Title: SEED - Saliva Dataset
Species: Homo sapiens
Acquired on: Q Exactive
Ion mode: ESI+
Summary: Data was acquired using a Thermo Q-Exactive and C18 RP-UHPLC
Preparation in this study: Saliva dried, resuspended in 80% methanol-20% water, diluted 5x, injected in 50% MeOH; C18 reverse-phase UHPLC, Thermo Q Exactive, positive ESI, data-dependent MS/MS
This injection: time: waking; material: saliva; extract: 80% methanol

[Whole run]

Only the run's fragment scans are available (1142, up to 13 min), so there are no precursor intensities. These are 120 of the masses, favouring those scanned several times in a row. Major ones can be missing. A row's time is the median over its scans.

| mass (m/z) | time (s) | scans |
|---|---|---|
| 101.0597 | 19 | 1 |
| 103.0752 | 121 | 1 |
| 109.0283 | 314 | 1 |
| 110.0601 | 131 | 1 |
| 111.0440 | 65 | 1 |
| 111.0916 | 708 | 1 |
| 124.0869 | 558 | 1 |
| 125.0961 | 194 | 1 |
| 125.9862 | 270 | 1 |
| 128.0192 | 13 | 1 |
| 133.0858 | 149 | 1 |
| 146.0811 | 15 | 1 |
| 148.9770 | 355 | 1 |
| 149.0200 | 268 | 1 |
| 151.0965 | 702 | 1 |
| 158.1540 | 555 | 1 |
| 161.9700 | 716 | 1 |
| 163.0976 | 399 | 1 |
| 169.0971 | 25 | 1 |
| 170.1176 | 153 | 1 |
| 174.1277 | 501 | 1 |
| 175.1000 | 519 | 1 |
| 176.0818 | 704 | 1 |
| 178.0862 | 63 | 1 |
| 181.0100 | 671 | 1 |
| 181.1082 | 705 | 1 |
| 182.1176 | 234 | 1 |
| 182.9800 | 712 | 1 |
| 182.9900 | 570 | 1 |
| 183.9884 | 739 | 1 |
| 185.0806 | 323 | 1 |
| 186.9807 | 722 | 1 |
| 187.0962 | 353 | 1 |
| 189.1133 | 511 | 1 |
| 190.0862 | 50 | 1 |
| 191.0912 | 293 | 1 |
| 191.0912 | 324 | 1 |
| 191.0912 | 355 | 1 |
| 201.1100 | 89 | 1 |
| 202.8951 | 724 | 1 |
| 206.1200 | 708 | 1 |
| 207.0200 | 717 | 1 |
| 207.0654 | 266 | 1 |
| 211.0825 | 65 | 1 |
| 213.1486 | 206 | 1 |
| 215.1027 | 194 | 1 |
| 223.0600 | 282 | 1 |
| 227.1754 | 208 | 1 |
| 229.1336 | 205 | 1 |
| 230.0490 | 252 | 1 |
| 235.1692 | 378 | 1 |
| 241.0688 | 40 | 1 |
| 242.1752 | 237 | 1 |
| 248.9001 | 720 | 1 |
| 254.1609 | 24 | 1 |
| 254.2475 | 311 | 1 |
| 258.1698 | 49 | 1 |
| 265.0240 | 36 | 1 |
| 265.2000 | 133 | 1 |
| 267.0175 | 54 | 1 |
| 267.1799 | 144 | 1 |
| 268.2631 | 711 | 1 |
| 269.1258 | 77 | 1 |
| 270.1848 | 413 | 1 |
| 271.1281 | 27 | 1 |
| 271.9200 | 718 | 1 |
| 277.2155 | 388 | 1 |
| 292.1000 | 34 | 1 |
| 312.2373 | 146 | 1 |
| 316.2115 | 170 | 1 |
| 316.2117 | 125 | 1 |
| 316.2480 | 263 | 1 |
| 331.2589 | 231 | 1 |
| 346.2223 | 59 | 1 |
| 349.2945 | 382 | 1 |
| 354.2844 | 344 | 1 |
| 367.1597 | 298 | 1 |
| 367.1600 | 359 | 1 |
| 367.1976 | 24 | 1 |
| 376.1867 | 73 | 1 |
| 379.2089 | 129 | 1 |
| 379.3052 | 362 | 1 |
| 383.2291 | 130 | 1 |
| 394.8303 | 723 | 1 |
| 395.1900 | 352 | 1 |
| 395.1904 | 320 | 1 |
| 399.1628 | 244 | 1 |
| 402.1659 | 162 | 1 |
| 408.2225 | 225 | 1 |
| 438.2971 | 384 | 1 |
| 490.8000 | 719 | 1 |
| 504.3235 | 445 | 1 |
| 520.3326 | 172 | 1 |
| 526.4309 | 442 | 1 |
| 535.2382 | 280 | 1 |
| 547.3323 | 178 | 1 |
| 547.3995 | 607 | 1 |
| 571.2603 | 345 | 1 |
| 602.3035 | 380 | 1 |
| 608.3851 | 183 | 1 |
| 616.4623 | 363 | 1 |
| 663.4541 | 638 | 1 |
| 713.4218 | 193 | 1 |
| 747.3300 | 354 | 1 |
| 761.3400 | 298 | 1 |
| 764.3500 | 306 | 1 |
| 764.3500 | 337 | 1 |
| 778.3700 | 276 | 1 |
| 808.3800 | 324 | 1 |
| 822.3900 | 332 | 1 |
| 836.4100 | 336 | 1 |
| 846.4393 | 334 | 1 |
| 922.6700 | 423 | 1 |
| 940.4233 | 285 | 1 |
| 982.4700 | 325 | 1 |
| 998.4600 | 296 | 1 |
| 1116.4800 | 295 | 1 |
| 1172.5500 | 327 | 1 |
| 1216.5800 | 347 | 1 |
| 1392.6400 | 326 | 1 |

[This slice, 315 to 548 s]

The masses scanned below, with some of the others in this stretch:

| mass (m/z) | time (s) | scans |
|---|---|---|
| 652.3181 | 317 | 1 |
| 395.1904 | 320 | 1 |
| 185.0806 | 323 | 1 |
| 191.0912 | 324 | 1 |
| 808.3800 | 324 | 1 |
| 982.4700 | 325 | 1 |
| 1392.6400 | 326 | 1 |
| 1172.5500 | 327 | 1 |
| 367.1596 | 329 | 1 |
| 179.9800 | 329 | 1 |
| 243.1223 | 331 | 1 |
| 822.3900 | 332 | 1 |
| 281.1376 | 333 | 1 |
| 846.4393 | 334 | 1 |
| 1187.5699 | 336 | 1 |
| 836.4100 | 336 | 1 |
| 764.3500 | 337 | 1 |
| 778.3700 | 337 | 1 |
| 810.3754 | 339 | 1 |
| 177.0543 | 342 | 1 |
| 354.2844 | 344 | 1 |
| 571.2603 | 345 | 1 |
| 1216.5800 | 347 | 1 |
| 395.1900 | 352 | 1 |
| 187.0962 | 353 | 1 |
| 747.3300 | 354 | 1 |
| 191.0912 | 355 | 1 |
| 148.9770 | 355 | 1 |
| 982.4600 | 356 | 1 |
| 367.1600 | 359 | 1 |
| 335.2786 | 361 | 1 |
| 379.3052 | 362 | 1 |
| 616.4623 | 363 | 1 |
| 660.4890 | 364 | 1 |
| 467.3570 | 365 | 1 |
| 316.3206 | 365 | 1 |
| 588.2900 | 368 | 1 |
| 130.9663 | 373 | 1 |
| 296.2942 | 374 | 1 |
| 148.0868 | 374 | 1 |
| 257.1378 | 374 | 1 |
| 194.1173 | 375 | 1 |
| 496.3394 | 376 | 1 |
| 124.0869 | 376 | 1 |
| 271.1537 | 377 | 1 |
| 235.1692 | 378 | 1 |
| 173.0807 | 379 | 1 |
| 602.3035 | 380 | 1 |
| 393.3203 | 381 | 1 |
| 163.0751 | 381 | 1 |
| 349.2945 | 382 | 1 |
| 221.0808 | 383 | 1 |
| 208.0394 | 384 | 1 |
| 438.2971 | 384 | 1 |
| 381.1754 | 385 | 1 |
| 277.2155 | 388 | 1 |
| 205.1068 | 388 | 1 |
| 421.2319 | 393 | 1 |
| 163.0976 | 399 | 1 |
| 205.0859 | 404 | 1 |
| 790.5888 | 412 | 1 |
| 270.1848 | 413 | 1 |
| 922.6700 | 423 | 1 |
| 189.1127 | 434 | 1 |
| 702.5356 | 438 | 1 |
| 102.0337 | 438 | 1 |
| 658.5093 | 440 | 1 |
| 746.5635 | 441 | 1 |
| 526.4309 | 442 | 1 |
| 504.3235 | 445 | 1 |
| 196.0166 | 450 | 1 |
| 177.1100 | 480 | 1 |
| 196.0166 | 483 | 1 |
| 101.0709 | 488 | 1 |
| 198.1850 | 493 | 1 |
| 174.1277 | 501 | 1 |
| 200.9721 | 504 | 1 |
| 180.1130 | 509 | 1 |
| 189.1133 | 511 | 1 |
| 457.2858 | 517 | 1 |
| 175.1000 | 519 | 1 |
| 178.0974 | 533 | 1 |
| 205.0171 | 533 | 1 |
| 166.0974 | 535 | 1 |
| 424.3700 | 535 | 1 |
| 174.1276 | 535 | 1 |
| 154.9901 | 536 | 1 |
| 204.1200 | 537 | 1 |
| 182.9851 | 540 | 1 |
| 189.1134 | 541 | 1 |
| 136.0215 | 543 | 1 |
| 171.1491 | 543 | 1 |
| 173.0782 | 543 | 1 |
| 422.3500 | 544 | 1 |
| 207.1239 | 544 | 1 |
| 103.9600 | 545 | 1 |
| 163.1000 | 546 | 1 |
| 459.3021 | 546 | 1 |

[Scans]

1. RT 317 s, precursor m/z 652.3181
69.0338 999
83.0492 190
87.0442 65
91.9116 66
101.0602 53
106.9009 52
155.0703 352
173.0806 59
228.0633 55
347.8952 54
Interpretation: Likely formula C29H46O15 ([M+NH4]+, ion C29H50NO15+).
Chance of each structure for C29H46O15 [M+NH4]+:
0.17 COC(=O)CC(C)OC(=O)CC(C)OC(=O)CC(C)OC(=O)CC(C)OC(=O)CC(C)OC(=O)CC(C)OC(=O)CC(C)O (in silico)
0.83 something else
Annotated peaks:
173.0806 C8H13O4+
155.0703 C8H11O3+
101.0602 C5H9O2+
87.0442 C4H7O2+
83.0492 C5H7O+
69.0338 C4H5O+

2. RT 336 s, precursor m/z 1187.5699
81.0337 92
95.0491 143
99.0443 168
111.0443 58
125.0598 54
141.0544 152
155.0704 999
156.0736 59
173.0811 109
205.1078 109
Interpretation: By mass alone: 173.0811 C8H13O4+, 155.0704 C8H11O3+, 141.0544 C7H9O3+, 125.0598 C7H9O2+, 111.0443 C6H7O2+, 99.0443 C5H7O2+, 95.0491 C6H7O+, 81.0337 C5H5O+.

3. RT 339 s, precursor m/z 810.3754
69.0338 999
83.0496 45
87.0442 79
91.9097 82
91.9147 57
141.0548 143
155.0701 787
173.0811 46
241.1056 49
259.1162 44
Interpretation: [M+NH4]+ of C36H56O19, probably CC(O)CC(=O)OC(C)CC(=O)OC(C)CC(=O)OC(C)CC(=O)OC(C)CC(=O)OC(C)CC(=O)OC(C)CC(=O)OC(C)CC(=O)OC(C)CC(=O)O. Class: Carboxylic acids and derivatives.
Chance of each structure for C36H56O19 [M+NH4]+:
0.72 CC(O)CC(=O)OC(C)CC(=O)OC(C)CC(=O)OC(C)CC(=O)OC(C)CC(=O)OC(C)CC(=O)OC(C)CC(=O)OC(C)CC(=O)OC(C)CC(=O)O
0.28 something else
Annotated peaks:
173.0811 C8H13O4+
155.0701 C8H11O3+
141.0548 C7H9O3+
87.0442 C4H7O2+
83.0496 C5H7O+
69.0338 C4H5O+

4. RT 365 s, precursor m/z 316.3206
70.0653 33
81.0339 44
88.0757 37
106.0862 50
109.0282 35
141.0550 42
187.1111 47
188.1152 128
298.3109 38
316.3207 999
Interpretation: Ion formula probably C19H42NO2+.

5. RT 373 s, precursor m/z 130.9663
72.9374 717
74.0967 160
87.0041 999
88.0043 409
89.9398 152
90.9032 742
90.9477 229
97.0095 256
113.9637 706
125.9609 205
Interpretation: Reads as iron adduct ion (FeC2H5NO2+).

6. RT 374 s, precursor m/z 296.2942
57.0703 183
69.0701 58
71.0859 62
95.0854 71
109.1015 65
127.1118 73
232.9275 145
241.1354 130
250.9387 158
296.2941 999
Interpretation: Likely inorganic or metal-containing ion. A better scan would help confirm this.

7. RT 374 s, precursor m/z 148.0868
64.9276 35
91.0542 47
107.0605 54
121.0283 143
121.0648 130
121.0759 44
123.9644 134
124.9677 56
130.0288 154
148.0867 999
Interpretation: The ion is C8H10N3+. A better scan would help confirm this.

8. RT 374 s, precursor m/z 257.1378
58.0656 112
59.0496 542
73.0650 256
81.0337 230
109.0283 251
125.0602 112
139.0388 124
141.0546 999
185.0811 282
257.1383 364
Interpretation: By mass alone: 141.0546 C7H9O3+, 139.0388 C7H7O3+, 125.0602 C7H9O2+, 109.0283 C6H5O2+, 81.0337 C5H5O+, 73.0650 C4H9O+, 59.0496 C3H7O+, 58.0656 C3H8N+.

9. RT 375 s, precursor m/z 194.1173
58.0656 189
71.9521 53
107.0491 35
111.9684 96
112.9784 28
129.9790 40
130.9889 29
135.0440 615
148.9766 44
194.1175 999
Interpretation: Likely formula C11H16NO2 ([M]+, ion C11H16NO2+).
Chance of each structure for C11H16NO2 [M]+:
0.48 (4-carboxyphenyl)methyl-trimethylazanium, C[N+](C)(C)Cc1ccc(C(=O)O)cc1
0.03 (3-carboxyphenyl)methyl-trimethylazanium, C[N+](C)(C)Cc1cccc(C(=O)O)c1
0.49 something else
Annotated peaks:
194.1175 C11H16NO2+ precursor
135.0440 C8H7O2+ (loss of C3H9N)
107.0491 C7H7O+ (loss of C4H9NO)
58.0656 C3H8N+

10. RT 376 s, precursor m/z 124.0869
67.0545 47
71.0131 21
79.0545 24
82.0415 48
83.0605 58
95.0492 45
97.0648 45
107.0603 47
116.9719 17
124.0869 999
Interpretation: The ion is C6H10N3+.

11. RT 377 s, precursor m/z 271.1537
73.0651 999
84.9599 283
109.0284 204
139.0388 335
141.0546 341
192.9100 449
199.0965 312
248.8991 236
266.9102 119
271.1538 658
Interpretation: Ion formula probably C14H23O5+. This ion alone may not settle the call.
Annotated peaks:
271.1538 C14H23O5+ precursor
199.0965 C10H15O4+ (loss of C4H8O)
141.0546 C7H9O3+
139.0388 C7H7O3+
109.0284 C6H5O2+
73.0651 C4H9O+

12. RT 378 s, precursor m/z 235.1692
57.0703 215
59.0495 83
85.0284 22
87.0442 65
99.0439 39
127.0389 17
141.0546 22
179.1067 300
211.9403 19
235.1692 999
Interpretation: [M+H]+ of C15H22O2, probably 3,5-Ditert-butyl-4-hydroxybenzaldehyde, CC(C)(C)c1cc(C=O)cc(C(C)(C)C)c1O.
Chance of each structure for C15H22O2 [M+H]+:
0.78 3,5-Ditert-butyl-4-hydroxybenzaldehyde, CC(C)(C)c1cc(C=O)cc(C(C)(C)C)c1O
0.12 3,5-Di-tert-butylsalicylaldehyde, CC(C)(C)c1cc(C=O)c(O)c(C(C)(C)C)c1
0.10 something else
Annotated peaks:
235.1692 C15H23O2+ precursor
179.1067 C11H15O2+ from *c1cc(C=O)cc(C(C)(C)C)c1O
99.0439 C5H7O2+
87.0442 C4H7O2+
85.0284 C4H5O2+
59.0495 C3H7O+
57.0703 C4H9+ from *C(C)(C)C

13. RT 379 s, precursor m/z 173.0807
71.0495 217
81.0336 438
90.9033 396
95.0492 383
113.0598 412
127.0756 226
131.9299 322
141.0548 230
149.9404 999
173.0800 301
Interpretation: Ion formula probably C8H13O4+.
Annotated peaks:
173.0800 C8H13O4+ precursor
141.0548 C7H9O3+ (loss of CH4O)
127.0756 C7H11O2+ (loss of CH2O2)
113.0598 C6H9O2+ (loss of C2H4O2)
95.0492 C6H7O+ (loss of C2H6O3)
81.0336 C5H5O+ (loss of C3H8O3)
71.0495 C4H7O+

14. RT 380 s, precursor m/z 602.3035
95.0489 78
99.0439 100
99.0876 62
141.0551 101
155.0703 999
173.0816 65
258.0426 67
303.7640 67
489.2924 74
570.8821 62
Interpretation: Likely formula C25H44O15 ([M+NH4]+, ion C25H48NO15+).
Annotated peaks:
173.0816 C8H13O4+
155.0703 C8H11O3+
141.0551 C7H9O3+
99.0439 C5H7O2+
95.0489 C6H7O+

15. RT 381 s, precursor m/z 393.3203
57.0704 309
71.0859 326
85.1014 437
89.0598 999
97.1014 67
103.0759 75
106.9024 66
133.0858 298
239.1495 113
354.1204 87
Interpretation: [M+H]+ of C21H44O6; a weak lead is 2-[2-[2-[2-(2-undecoxyethoxy)ethoxy]ethoxy]ethoxy]ethanol, CCCCCCCCCCCOCCOCCOCCOCCOCCO or something close to it. Class: Organooxygen compounds.
Annotated peaks:
239.1495 C10H23O6+
103.0759 C5H11O2+
97.1014 C7H13+
85.1014 C6H13+
71.0859 C5H11+
57.0704 C4H9+

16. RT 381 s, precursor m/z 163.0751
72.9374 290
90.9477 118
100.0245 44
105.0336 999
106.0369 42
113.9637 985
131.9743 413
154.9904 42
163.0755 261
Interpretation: The ion is C10H11O2+. Much of the strong signal is not assigned to this ion.

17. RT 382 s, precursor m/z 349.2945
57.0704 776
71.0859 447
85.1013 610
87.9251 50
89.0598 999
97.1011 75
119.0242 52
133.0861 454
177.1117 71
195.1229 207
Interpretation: [M+H]+ of C19H40O5; probably 2-[2-[2-(2-undecoxyethoxy)ethoxy]ethoxy]ethanol, CCCCCCCCCCCOCCOCCOCCOCCO or a near isomer. Class: Organooxygen compounds.
Annotated peaks:
195.1229 C8H19O5+
97.1011 C7H13+
85.1013 C6H13+
71.0859 C5H11+
57.0704 C4H9+

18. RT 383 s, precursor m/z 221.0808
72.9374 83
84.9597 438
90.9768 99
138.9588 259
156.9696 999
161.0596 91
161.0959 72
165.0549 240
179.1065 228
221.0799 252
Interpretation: The ion is C12H13O4+. A better scan would help confirm this. Much of the strong signal is not assigned to this ion.

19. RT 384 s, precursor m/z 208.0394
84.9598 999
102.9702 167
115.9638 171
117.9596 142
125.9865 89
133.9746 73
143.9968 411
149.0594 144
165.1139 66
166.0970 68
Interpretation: Reads as calcium adduct ion (CaC7H10N3O2+).

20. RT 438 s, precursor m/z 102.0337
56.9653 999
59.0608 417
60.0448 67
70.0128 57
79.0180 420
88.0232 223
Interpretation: Unassigned.

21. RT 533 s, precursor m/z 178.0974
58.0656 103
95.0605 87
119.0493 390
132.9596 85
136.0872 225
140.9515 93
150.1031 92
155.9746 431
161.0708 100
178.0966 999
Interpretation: Likely formula C9H11N3O ([M+H]+, ion C9H12N3O+). A better scan would help confirm this.
Annotated peaks:
178.0966 C9H12N3O+ precursor
161.0708 C9H9N2O+ (loss of NH3)
150.1031 C8H12N3+ (loss of CO)
136.0872 C7H10N3+ (loss of C2H2O)
119.0493 C8H7O+ (loss of CH5N3)
95.0605 C5H7N2+ (loss of C4H5NO)
58.0656 C3H8N+

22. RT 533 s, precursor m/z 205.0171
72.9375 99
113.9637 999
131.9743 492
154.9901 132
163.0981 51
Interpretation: Likely inorganic or metal-containing ion.

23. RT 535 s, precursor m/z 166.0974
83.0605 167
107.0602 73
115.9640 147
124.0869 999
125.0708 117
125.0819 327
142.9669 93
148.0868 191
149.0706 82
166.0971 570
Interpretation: Likely formula C8H11N3O ([M+H]+, ion C8H12N3O+).
Chance of each structure for C8H11N3O [M+H]+:
0.09 N-(2,5-dimethylpyrimidin-4-yl)acetamide, CC(=O)Nc1nc(C)ncc1C (in silico)
0.04 CC(=O)Nc1cnc(C)nc1C (in silico)
0.04 CC(=O)Nc1nc(C)cnc1C (in silico)
0.83 something else
Annotated peaks:
166.0971 C8H12N3O+ precursor
149.0706 C8H9N2O+ (loss of NH3)
148.0868 C8H10N3+ (loss of H2O)
125.0708 C6H9N2O+ (loss of C2H3N)
124.0869 C6H10N3+ (loss of C2H2O)
107.0602 C6H7N2+ (loss of C2H5NO)
83.0605 C4H7N2+ (loss of C4H5NO)

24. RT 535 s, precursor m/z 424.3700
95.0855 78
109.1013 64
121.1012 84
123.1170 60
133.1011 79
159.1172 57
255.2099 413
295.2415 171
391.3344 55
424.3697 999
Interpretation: By mass alone: 159.1172 C12H15+, 133.1011 C10H13+, 123.1170 C9H15+, 121.1012 C9H13+, 109.1013 C8H13+, 95.0855 C7H11+.

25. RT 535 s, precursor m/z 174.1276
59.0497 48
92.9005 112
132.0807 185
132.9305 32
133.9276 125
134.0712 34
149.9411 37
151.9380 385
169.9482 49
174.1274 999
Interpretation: The ion is C12H16N+. A better scan would help confirm this.

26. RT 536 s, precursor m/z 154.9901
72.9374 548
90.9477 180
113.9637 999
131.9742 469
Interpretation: Likely inorganic or metal-containing ion.

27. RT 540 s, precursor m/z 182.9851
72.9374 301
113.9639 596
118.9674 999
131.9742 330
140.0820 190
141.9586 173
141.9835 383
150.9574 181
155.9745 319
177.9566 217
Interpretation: Likely inorganic or metal-containing ion.

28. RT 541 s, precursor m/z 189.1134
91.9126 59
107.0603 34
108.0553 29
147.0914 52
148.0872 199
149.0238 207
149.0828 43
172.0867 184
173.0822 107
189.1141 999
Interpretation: The ion is C10H13N4+.
Annotated peaks:
189.1141 C10H13N4+ precursor
173.0822 C9H9N4+ (loss of CH4)
172.0867 C10H10N3+ (loss of NH3)
149.0828 C7H9N4+ (loss of C3H4)
148.0872 C8H10N3+ (loss of C2H3N)
147.0914 C9H11N2+ (loss of CH2N2)
108.0553 C5H6N3+ (loss of C5H7N)
107.0603 C6H7N2+ (loss of C4H6N2)

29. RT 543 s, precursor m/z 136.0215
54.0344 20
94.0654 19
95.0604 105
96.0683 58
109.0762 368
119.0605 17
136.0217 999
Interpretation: No annotation.

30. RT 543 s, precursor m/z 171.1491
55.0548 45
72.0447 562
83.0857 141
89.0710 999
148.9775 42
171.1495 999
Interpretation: Likely formula C9H18N2O ([M+H]+, ion C9H19N2O+).
Chance of each structure for C9H18N2O [M+H]+:
0.22 3-Cyclohexyl-1,1-dimethylurea, CN(C)C(=O)NC1CCCCC1
0.78 something else
Annotated peaks:
171.1495 C9H19N2O+ precursor
89.0710 C3H9N2O+ (loss of C6H10)
83.0857 C6H11+ (loss of C3H8N2O)
72.0447 C3H6NO+ (loss of C6H13N)
55.0548 C4H7+

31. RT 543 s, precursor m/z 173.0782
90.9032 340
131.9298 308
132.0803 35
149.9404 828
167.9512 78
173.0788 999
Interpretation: Likely inorganic or metal-containing ion.

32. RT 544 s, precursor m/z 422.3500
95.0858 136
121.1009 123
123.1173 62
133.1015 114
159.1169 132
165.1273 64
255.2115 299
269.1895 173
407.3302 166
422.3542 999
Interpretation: By mass alone: 165.1273 C11H17O+, 159.1169 C12H15+, 133.1015 C10H13+, 123.1173 C9H15+, 121.1009 C9H13+, 95.0858 C7H11+.

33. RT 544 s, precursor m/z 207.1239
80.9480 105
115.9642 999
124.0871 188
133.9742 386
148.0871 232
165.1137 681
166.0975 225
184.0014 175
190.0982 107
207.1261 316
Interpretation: The ion is C10H15N4O+.

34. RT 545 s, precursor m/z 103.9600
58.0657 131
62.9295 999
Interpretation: Likely inorganic or metal-containing ion. A better scan would help confirm this.

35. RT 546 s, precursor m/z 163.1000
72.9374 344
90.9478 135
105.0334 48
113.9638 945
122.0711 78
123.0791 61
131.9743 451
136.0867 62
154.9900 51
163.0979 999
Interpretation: Unknown.

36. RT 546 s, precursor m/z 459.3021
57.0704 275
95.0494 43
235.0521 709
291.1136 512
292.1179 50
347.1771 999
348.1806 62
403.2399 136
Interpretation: Likely formula C28H43O3P ([M+H]+, ion C28H44O3P+). Class: Benzene and substituted derivatives.
Chance of each structure for C28H43O3P [M+H]+:
0.49 bis(2,4-ditert-butylphenyl) hydrogen phosphite, CC(C)(C)c1ccc(OP(O)Oc2ccc(C(C)(C)C)cc2C(C)(C)C)c(C(C)(C)C)c1
0.03 bis(3,5-ditert-butylphenyl) hydrogen phosphite, CC(C)(C)c1cc(OP(O)Oc2cc(C(C)(C)C)cc(C(C)(C)C)c2)cc(C(C)(C)C)c1
0.03 bis(3,4-ditert-butylphenyl) hydrogen phosphite, CC(C)(C)c1ccc(OP(O)Oc2ccc(C(C)(C)C)c(C(C)(C)C)c2)cc1C(C)(C)C
0.45 something else
Annotated peaks:
403.2399 C24H36O3P+ (loss of C4H8)
347.1771 C20H28O3P+
291.1136 C16H20O3P+
235.0521 C12H12O3P+
57.0704 C4H9+

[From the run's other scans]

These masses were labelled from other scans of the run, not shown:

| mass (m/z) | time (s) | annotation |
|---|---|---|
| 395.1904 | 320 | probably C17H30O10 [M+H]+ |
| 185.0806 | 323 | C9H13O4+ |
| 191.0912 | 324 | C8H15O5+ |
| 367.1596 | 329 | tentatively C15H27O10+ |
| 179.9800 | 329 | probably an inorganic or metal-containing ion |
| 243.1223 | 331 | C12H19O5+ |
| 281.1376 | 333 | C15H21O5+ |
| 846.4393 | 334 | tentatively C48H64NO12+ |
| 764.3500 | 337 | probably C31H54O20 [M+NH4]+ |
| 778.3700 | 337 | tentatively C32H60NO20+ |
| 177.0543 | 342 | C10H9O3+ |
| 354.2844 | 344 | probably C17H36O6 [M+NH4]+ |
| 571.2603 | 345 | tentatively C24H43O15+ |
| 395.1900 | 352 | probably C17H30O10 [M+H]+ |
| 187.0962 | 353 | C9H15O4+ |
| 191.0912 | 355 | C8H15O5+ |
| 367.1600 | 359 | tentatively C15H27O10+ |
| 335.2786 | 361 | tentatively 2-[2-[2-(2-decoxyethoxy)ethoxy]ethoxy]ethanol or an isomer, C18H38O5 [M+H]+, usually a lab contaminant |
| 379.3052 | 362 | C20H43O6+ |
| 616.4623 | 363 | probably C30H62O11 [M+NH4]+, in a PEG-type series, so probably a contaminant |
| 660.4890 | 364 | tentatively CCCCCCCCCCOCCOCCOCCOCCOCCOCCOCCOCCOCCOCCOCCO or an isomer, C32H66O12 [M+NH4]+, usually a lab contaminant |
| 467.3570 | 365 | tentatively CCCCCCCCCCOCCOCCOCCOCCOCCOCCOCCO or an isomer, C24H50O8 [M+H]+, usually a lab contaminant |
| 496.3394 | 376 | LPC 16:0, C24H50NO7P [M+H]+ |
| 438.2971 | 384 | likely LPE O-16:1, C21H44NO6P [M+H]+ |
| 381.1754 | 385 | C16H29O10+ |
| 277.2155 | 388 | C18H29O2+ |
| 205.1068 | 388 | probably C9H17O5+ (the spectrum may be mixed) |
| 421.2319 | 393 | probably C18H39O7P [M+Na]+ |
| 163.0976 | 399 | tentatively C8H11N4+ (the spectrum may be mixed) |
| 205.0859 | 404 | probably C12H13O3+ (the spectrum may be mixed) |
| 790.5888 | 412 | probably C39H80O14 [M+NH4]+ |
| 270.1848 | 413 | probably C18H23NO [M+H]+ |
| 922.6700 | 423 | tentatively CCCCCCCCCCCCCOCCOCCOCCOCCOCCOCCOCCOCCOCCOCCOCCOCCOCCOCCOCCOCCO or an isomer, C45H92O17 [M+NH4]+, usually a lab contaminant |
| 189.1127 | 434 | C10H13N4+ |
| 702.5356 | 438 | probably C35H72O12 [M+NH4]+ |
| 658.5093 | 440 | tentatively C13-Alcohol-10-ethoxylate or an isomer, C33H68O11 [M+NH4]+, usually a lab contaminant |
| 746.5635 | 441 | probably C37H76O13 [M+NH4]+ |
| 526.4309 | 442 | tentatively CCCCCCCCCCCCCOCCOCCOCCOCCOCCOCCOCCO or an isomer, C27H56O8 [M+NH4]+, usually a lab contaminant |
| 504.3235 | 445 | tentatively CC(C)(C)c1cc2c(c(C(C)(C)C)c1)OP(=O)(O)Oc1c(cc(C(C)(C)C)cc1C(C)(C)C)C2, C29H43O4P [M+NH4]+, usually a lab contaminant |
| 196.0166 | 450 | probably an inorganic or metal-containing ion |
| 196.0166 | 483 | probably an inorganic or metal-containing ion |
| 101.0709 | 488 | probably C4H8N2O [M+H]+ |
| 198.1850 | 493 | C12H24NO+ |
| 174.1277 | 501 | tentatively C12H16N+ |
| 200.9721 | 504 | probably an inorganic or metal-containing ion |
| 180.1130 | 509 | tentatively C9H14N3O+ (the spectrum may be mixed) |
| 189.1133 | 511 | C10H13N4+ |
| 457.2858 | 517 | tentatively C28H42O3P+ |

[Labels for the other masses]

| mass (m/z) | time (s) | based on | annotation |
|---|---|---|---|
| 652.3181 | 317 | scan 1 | probably C29H46O15 [M+NH4]+ |
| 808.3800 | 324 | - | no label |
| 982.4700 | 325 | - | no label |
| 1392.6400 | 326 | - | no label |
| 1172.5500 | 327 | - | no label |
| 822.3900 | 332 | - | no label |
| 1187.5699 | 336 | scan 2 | no label |
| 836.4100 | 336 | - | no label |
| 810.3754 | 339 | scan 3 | likely CC(O)CC(=O)OC(C)CC(=O)OC(C)CC(=O)OC(C)CC(=O)OC(C)CC(=O)OC(C)CC(=O)OC(C)CC(=O)OC(C)CC(=O)OC(C)CC(=O)O, C36H56O19 [M+NH4]+, usually a lab contaminant |
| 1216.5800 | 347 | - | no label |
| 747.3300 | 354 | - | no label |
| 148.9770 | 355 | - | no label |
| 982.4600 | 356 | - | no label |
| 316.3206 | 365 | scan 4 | tentatively C19H42NO2+ |
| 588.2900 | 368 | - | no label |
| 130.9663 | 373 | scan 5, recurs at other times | probably an iron adduct ion (perhaps background, or a peak's tail) |
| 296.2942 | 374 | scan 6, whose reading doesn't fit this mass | no label |
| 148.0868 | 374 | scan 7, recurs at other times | probably C8H10N3+ (perhaps background, or a peak's tail) |
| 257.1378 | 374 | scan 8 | no label |
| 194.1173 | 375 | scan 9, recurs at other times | probably C11H16NO2 [M]+ (perhaps background, or a peak's tail) |
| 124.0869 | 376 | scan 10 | probably C6H10N3+ |
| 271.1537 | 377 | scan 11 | tentatively C14H23O5+ |
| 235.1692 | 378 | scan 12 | likely 3,5-Ditert-butyl-4-hydroxybenzaldehyde, C15H22O2 [M+H]+, usually a lab contaminant |
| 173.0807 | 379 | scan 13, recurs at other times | tentatively C8H13O4+ (perhaps background, or a peak's tail) |
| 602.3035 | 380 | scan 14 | probably C25H44O15 [M+NH4]+ |
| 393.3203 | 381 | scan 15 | tentatively 2-[2-[2-[2-(2-undecoxyethoxy)ethoxy]ethoxy]ethoxy]ethanol or an isomer, C21H44O6 [M+H]+, usually a lab contaminant |
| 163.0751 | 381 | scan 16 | probably C10H11O2+ (the spectrum may be mixed) |
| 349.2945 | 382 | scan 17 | likely 2-[2-[2-(2-undecoxyethoxy)ethoxy]ethoxy]ethanol or an isomer, C19H40O5 [M+H]+, usually a lab contaminant |
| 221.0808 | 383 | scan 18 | probably C12H13O4+ (the spectrum may be mixed) |
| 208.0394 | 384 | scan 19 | probably a calcium adduct ion |
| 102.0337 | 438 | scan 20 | no label |
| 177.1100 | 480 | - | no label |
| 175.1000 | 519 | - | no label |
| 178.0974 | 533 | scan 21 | probably C9H11N3O [M+H]+ |
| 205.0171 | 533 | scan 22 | probably an inorganic or metal-containing ion |
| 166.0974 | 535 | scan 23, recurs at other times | probably C8H11N3O [M+H]+ (perhaps background, or a peak's tail) |
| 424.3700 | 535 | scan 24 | no label |
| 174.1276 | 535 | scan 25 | probably C12H16N+ |
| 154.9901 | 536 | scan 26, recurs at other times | probably an inorganic or metal-containing ion (perhaps background, or a peak's tail) |
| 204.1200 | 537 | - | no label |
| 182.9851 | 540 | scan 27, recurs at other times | probably an inorganic or metal-containing ion (perhaps background, or a peak's tail) |
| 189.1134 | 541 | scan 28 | C10H13N4+ |
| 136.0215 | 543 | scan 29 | no label |
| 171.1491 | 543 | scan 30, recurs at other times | probably C9H18N2O [M+H]+ (perhaps background, or a peak's tail) |
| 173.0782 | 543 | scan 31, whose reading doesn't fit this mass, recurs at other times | no label (perhaps background, or a peak's tail) |
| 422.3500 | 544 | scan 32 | no label |
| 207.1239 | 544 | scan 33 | probably C10H15N4O+ |
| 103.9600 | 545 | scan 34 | probably an inorganic or metal-containing ion |
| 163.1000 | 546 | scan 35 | no label |
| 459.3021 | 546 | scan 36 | probably C28H43O3P [M+H]+ |